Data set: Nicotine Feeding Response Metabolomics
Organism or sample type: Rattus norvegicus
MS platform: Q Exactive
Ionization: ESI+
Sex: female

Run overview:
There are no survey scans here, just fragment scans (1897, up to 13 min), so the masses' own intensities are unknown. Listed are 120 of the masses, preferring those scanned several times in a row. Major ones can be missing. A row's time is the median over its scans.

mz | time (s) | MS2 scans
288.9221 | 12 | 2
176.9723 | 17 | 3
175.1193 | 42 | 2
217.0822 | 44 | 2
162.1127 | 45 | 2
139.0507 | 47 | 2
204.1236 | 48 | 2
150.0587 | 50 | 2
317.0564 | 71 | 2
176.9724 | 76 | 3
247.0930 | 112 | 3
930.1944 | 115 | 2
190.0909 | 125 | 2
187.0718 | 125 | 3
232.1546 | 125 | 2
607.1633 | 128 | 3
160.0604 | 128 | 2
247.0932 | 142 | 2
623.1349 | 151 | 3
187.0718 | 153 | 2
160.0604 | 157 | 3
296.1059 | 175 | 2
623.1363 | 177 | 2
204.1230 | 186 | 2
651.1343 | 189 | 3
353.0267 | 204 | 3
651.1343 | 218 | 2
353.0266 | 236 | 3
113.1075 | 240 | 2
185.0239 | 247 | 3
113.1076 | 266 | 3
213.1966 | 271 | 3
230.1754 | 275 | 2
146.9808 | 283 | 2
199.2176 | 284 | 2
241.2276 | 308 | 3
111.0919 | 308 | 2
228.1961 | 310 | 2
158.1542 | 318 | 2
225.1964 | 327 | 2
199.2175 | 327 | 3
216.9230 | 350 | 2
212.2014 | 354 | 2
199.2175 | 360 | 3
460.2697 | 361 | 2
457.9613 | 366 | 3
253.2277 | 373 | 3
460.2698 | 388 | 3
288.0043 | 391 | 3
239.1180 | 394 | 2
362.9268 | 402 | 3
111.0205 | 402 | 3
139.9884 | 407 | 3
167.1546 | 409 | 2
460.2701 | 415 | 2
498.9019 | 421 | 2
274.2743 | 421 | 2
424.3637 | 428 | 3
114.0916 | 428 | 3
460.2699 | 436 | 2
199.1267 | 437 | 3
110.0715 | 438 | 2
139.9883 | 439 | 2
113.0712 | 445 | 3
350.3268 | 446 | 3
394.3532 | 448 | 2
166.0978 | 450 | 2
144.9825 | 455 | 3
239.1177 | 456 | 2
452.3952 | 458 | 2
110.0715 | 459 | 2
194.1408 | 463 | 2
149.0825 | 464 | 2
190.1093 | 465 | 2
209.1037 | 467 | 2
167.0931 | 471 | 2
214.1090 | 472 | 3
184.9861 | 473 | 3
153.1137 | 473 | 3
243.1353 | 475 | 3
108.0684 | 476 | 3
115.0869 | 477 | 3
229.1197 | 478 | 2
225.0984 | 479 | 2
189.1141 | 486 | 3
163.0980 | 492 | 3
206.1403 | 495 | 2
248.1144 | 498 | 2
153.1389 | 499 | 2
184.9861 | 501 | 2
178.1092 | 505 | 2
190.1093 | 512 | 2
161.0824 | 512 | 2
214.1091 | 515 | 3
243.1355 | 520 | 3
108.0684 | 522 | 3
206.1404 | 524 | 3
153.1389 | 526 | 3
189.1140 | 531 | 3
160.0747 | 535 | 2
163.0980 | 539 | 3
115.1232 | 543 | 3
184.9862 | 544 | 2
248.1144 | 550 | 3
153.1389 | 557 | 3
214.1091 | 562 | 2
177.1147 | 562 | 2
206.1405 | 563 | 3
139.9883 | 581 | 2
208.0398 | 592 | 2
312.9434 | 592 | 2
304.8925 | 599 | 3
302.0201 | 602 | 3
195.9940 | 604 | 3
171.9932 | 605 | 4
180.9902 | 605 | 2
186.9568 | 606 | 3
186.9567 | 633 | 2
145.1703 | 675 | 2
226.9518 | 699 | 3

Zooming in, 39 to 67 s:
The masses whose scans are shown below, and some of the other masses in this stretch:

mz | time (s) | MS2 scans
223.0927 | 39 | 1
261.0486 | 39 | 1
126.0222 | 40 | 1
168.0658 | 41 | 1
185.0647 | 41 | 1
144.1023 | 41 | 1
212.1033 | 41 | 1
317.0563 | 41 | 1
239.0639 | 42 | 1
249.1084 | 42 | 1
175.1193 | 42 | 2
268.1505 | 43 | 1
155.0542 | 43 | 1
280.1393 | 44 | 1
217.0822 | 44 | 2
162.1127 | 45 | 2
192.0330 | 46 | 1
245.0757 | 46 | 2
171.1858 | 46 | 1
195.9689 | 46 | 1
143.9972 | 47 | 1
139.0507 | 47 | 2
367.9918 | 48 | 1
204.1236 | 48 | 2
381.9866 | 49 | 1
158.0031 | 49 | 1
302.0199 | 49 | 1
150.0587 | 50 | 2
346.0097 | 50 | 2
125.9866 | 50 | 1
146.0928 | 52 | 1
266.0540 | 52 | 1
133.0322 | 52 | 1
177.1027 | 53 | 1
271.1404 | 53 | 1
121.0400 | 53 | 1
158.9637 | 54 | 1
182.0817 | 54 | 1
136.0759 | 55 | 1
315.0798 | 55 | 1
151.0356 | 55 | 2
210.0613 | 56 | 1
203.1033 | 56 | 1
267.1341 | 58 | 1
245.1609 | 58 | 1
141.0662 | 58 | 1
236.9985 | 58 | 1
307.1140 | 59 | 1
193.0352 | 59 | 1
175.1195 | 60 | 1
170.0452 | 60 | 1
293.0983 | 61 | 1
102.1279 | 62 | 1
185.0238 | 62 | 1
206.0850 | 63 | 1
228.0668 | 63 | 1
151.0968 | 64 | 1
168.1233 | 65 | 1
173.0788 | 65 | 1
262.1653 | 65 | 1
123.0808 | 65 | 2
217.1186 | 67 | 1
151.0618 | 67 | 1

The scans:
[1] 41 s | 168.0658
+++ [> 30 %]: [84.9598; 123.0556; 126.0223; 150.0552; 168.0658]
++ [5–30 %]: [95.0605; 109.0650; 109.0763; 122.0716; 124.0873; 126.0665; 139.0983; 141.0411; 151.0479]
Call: C8H10NO3+; most likely C8H9NO3 as [M+H]+. No structure assigned.

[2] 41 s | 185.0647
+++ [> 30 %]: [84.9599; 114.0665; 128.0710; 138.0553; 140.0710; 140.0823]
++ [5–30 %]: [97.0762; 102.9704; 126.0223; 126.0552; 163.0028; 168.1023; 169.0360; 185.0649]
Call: By mass alone: 114.0665 C4H8N3O+.

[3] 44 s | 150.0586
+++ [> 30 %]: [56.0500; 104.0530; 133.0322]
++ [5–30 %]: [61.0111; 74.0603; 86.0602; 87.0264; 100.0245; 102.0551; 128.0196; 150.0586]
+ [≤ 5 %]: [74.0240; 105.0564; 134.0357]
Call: [M+H]+, C5H11NO2S, CSCCC(N)C(=O)O, Methionine [level 2] No standard was run, so an isomer is possible. Compound class: Carboxylic acids and derivatives.
Annotated peaks:
  56.0500 C3H6N+ loss of C2H6O2S
  61.0111 C2H5S+ loss of C3H7NO2
  74.0240 C2H4NO2+ loss of C3H8S
  74.0603 C3H8NO+ loss of C2H4OS
  87.0264 C4H7S+ loss of CH5NO2
  102.0551 C4H8NO2+ loss of CH4S
  104.0530 C4H10NS+ loss of CH2O2
  133.0322 C5H9O2S+ loss of NH3
  150.0586 precursor

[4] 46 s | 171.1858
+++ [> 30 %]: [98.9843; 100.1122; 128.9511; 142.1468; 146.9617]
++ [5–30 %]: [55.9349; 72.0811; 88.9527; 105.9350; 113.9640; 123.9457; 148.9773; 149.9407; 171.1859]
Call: C10H23N2+; most likely C10H22N2 as [M+H]+. No structure assigned. Some main peaks are unassigned, so the spectrum may be mixed.

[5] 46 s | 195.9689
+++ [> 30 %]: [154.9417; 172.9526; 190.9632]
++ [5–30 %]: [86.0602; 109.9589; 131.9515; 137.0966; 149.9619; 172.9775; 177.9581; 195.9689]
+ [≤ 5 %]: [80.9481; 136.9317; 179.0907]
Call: Likely inorganic or metal-containing ion.

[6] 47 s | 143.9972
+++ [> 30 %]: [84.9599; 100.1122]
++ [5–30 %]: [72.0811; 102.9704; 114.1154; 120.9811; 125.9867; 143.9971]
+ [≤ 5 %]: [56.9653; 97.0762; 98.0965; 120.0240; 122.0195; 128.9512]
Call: Not annotated.

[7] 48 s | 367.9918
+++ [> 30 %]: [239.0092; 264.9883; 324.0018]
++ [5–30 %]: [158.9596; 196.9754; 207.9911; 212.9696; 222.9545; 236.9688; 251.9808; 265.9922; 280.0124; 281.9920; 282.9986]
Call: Likely metal adduct ion.

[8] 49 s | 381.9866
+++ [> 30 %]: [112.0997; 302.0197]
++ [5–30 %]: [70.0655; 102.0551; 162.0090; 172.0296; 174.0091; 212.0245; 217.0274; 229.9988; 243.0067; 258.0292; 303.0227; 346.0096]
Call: Probably not a sample metabolite as such: iron adduct ion, FeC13H12NO9+.

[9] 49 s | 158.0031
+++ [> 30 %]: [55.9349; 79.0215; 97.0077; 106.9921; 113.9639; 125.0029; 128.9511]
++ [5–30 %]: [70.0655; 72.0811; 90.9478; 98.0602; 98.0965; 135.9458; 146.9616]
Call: No confident match or formula.

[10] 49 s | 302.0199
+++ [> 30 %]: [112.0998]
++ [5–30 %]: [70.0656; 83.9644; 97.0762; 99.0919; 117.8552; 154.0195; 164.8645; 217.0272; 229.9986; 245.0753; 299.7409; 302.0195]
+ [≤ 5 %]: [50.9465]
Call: By mass alone: 99.0919 C5H11N2+, 97.0762 C5H9N2+, 70.0656 C4H8N+. Possible markers: 70.0656 (proline immonium).

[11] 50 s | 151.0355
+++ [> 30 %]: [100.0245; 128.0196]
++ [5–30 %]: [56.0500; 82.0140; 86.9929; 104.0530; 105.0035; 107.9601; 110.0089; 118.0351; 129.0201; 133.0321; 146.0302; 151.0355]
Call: Probably not a sample metabolite as such: magnesium adduct ion, MgC5H7N2O2+. A better scan would help confirm this.

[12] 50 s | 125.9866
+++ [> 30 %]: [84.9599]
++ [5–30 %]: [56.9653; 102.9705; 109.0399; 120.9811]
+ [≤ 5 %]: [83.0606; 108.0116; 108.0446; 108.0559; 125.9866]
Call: Probably not a sample metabolite as such: calcium adduct ion, CaC3H4NO2+.

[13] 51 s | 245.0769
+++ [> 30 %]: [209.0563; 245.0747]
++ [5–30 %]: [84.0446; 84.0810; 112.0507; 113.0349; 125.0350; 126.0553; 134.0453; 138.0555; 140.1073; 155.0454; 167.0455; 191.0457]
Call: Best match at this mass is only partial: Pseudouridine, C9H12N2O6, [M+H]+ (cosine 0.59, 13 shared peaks). Candidate ion formulas, none certain: C9H13N2O6+ 0.85. Top candidate: [M+H]+ of C9H12N2O6. Assuming C9H13N2O6+: assigned ions: 209.0563 C9H9N2O4+, 191.0457 C9H7N2O3+, 167.0455 C7H7N2O3+, 155.0454 C6H7N2O3+, 138.0555 C7H8NO2+, 134.0453 C4H8NO4+, 126.0553 C6H8NO2+, 125.0350 C5H5N2O2+, 113.0349 C4H5N2O2+, 84.0810 C5H10N+, 84.0446 C4H6NO+. Mass differences fit 2 H2O to 209.0563, 3 H2O to 191.0457, C5H8O4 to 113.0349.

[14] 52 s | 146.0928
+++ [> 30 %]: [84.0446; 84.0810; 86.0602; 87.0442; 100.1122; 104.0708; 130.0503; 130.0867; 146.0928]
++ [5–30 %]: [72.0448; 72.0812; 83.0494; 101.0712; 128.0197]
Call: C5H12N3O2+; most likely C5H11N3O2 as [M+H]+. No structure assigned.

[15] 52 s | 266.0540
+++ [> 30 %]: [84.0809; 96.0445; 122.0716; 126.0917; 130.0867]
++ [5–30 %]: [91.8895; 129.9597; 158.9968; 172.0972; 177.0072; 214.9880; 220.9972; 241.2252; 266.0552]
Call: Candidate ion formulas, none certain: C7H13N3O6P+ 0.18. Mass differences fit C2H7N to 220.9972. By mass alone: 130.0867 C6H12NO2+, 122.0716 C6H8N3+, 96.0445 C5H6NO+, 84.0809 C5H10N+. Possible markers: 84.0809 (lysine or pipecolate immonium).

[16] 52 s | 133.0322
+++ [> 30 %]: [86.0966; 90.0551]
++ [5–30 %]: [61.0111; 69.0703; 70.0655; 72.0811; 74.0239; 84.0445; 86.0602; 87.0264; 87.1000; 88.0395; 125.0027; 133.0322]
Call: Elutes with scan 3, and the two masses fit one molecule, C5H11NO2S, as [M+H]+ there and [M+H-NH3]+ here. Going by this scan only: Mass differences fit CH2O2 to 87.0264. By mass alone: 69.0703 C5H9+.

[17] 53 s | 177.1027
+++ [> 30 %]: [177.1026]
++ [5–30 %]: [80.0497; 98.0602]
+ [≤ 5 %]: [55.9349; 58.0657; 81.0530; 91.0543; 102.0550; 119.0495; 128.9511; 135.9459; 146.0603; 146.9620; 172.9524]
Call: Candidate ion formulas, none certain: C10H13N2O+ 0.71. Top candidate: [M+H]+ of C10H12N2O. Assuming C10H13N2O+: peaks explained: 146.0603 C9H8NO+, 119.0495 C8H7O+, 98.0602 C5H8NO+, 91.0543 C7H7+, 80.0497 C5H6N+, 58.0657 C3H8N+. Mass differences fit CH5N to 146.0603.

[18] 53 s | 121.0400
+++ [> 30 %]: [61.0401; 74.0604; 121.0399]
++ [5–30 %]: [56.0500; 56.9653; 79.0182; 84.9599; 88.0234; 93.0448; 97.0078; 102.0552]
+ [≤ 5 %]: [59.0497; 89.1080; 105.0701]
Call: Ion formula probably C6H5N2O+.

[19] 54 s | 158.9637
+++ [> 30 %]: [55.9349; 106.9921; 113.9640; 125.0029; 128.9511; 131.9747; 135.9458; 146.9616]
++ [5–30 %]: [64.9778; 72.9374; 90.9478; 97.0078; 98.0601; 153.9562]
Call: Likely salt cluster ion.

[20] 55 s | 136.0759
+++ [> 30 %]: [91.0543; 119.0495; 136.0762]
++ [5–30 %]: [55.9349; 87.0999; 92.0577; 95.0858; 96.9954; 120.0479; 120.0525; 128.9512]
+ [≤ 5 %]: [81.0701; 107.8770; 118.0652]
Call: Ion formula C8H10NO+; adduct and structure open. A better scan would help confirm this.
Annotated peaks:
  91.0543 C7H7+ loss of CH3NO
  118.0652 C8H8N+ loss of H2O
  119.0495 C8H7O+ loss of NH3
  136.0762 precursor

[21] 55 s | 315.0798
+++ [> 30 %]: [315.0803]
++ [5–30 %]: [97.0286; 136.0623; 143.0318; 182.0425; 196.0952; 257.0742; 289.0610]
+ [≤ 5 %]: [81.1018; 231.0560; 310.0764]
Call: Ion formula C10H16N2NaO8+; adduct and structure open. Class: Carboxylic acids and derivatives.
Annotated peaks:
  97.0286 C5H5O2+
  143.0318 C4H8NaO4+ loss of C6H8N2O4
  182.0425 C6H9NNaO4+ loss of C4H7NO4
  196.0952 C8H15NNaO3+ loss of C2HNO5
  257.0742 C8H14N2NaO6+ loss of C2H2O2
  315.0803 precursor

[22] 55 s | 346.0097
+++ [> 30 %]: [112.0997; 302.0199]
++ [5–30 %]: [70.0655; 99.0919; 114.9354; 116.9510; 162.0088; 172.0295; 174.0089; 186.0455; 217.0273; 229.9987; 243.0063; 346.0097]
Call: Mass differences fit CO2 to 302.0199. By mass alone: 99.0919 C5H11N2+, 70.0655 C4H8N+. Possible markers: 70.0655 (proline immonium).

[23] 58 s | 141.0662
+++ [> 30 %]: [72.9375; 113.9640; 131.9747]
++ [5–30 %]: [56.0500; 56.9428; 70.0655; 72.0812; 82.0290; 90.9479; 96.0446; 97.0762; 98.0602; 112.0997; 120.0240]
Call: Ion formula probably C6H9N2O2+. Some main peaks are unassigned, so the spectrum may be mixed.

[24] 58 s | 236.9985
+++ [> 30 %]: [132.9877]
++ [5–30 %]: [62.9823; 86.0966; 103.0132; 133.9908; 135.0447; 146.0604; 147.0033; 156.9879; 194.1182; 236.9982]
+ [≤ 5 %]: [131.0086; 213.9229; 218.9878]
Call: Likely inorganic or metal-containing ion.

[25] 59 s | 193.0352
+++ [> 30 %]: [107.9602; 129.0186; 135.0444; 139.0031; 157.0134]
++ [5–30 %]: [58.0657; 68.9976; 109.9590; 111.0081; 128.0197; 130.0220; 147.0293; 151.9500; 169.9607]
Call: Likely Citric acid, O=C(O)CC(O)(CC(=O)O)C(=O)O (C6H8O7, [M+H]+). Class: Carboxylic acids and derivatives. A better scan would help confirm this.
Annotated peaks:
  68.9976 C3HO2+ loss of C3H8O5
  111.0081 C5H3O3+
  129.0186 C5H5O4+ loss of CH2O2 + H2O
  147.0293 C5H7O5+ loss of CH2O2
  157.0134 C6H5O5+ loss of 2 H2O
Possible structures for C6H8O7 [M+H]+ (probability):
  Citric acid, O=C(O)CC(O)(CC(=O)O)C(=O)O, p=0.80
  other, p=0.20

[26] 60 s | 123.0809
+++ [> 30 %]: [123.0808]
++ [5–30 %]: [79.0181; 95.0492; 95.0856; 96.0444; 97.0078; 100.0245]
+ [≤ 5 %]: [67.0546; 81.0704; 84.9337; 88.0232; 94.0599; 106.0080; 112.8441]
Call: C8H11O+; most likely C8H10O as [M+H]+. No structure assigned.

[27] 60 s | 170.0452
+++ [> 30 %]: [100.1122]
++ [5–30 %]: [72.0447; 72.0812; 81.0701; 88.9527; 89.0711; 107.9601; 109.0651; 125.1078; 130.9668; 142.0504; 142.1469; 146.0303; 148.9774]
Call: Ion formula probably C7H8NO4+. This ion alone may not settle the call. Some main peaks are unassigned, so the spectrum may be mixed.

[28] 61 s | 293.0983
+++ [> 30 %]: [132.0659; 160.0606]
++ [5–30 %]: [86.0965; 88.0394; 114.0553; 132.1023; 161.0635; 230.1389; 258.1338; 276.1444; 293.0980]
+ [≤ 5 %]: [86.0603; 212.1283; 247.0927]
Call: Likely EDTA, O=C(O)CN(CCN(CC(=O)O)CC(=O)O)CC(=O)O (C10H16N2O8, [M+H]+). Class: Carboxylic acids and derivatives.
Annotated peaks:
  86.0603 C4H8NO+
  86.0965 C5H12N+
  88.0394 C3H6NO2+
  114.0553 C5H8NO2+ loss of C5H9NO6
  132.0659 C5H10NO3+ loss of C5H7NO5
  132.1023 C6H14NO2+ loss of C4H3NO6
  160.0606 C6H10NO4+ from *CCN(CC(=O)O)CC(=O)O
  293.0980 precursor
Possible structures for C10H16N2O8 [M+H]+ (probability):
  EDTA, O=C(O)CN(CCN(CC(=O)O)CC(=O)O)CC(=O)O, p=0.85
  other, p=0.15

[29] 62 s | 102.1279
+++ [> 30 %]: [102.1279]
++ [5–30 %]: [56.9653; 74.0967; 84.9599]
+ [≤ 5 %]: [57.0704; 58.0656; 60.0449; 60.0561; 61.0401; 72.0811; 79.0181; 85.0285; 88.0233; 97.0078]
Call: C6H16N+; most likely C6H15N as [M+H]+. No structure assigned.

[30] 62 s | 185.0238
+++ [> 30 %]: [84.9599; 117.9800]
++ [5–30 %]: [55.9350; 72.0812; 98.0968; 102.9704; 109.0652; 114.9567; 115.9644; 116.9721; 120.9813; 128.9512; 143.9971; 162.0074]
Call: Likely inorganic or metal-containing ion.

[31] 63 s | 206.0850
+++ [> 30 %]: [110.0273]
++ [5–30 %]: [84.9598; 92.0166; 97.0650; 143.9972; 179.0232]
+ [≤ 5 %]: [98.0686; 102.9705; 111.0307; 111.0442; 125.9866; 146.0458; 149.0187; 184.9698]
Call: C8H16NO3S+; most likely C8H15NO3S as [M+H]+. No structure assigned.
Annotated peaks:
  92.0166 C2H6NOS+ loss of C6H10O2
  97.0650 C6H9O+ loss of C2H7NO2S
  110.0273 C2H8NO2S+ loss of C6H8O

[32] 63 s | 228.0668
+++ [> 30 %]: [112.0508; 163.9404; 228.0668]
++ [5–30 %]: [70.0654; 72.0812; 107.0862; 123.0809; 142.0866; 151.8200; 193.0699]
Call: Comes out with scan 31, and the two masses fit one molecule, C8H15NO3S, as [M+H]+ there and [M+Na]+ here. The ion is then C8H15NNaO3S+.

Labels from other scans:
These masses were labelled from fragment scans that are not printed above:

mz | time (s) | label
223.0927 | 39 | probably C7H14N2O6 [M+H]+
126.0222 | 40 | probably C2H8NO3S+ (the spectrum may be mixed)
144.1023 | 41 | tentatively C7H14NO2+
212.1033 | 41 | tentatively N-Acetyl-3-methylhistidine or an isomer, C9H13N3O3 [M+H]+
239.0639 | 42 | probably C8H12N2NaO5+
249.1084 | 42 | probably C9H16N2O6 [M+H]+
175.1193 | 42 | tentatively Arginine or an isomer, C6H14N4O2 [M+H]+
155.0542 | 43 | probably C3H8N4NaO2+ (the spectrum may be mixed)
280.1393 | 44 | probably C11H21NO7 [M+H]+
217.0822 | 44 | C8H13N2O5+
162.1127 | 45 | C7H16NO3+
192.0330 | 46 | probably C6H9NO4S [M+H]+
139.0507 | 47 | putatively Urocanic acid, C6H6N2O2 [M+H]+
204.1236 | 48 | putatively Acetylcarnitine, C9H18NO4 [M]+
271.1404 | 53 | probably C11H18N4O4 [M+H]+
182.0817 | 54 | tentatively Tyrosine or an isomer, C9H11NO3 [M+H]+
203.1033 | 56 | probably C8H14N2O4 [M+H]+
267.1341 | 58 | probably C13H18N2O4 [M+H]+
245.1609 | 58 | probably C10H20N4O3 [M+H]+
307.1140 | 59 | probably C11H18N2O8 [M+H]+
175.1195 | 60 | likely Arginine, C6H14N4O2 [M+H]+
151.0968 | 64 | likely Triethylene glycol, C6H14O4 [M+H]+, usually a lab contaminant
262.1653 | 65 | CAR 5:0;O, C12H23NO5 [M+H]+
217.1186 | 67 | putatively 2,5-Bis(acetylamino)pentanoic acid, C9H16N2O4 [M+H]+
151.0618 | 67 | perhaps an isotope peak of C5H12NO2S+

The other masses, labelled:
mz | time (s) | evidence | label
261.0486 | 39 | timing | probably [M+K]+ of the molecule that gives 223.0927 (C7H14N2O6)
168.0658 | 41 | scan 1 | probably C8H9NO3 [M+H]+
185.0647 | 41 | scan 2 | no label
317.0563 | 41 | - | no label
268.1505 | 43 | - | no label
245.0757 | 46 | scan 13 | no label
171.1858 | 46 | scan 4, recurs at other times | probably C10H22N2 [M+H]+ (the spectrum may be mixed) (perhaps background, or a peak's tail)
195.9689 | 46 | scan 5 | probably an inorganic or metal-containing ion
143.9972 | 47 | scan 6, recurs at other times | no label (perhaps background, or a peak's tail)
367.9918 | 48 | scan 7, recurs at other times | probably a metal adduct ion (perhaps background, or a peak's tail)
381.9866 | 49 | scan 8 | probably an iron adduct ion
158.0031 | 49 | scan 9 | no label
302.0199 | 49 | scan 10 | no label
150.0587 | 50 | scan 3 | putatively Methionine, C5H11NO2S [M+H]+
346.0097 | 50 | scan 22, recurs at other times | no label (perhaps background, or a peak's tail)
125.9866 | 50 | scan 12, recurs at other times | probably a calcium adduct ion (perhaps background, or a peak's tail)
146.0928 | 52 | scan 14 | probably C5H11N3O2 [M+H]+
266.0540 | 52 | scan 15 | no label
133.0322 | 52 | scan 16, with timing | probably [M+H-NH3]+ of the molecule that gives 150.0587 (putatively Methionine)
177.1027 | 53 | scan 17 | no label
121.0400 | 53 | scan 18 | tentatively C6H5N2O+
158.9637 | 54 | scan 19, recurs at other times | probably a salt cluster ion (perhaps background, or a peak's tail)
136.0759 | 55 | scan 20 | probably C8H10NO+
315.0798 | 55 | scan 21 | C10H16N2NaO8+
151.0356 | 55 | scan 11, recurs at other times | probably a magnesium adduct ion (perhaps background, or a peak's tail)
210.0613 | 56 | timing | probably [M+NH4]+ of the molecule that gives 193.0352 (likely Citric acid)
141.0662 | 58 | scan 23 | tentatively C6H9N2O2+ (the spectrum may be mixed)
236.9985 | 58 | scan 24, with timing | probably [M+2Na-H]+ of the molecule that gives 193.0352 (likely Citric acid)
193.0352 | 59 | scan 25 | likely Citric acid, C6H8O7 [M+H]+
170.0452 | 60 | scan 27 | tentatively C7H8NO4+ (the spectrum may be mixed)
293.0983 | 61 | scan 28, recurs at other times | likely EDTA, C10H16N2O8 [M+H]+, usually a lab contaminant (perhaps background, or a peak's tail)
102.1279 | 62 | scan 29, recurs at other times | probably C6H15N [M+H]+ (perhaps background, or a peak's tail)
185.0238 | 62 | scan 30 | probably an inorganic or metal-containing ion
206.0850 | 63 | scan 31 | probably C8H15NO3S [M+H]+
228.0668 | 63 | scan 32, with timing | probably [M+Na]+ of the molecule that gives 206.0850 (C8H15NO3S)
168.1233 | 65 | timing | probably [M+NH4]+ of the molecule that gives 151.0968 (likely Triethylene glycol), usually a lab contaminant
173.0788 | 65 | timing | probably [M+Na]+ of the molecule that gives 151.0968 (likely Triethylene glycol), usually a lab contaminant
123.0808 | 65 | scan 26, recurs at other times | probably C8H10O [M+H]+ (perhaps background, or a peak's tail)

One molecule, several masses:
- At 39 s, 2 masses probably come from one molecule, C7H14N2O6: 223.0927 [M+H]+ and 261.0486 [M+K]+.
- At 50 s, 2 masses probably come from one molecule, putatively Methionine (C5H11NO2S): 150.0587 [M+H]+ and 133.0322 [M+H-NH3]+.
- At 59 s, 3 masses probably come from one molecule, likely Citric acid (C6H8O7): 193.0352 [M+H]+, 210.0613 [M+NH4]+ and 236.9985 [M+2Na-H]+.
- At 63 s, 2 masses probably come from one molecule, C8H15NO3S: 206.0850 [M+H]+ and 228.0668 [M+Na]+.
- At 64 s, 3 masses probably come from one molecule, likely Triethylene glycol (C6H14O4), usually a lab contaminant: 151.0968 [M+H]+, 173.0788 [M+Na]+ and 168.1233 [M+NH4]+.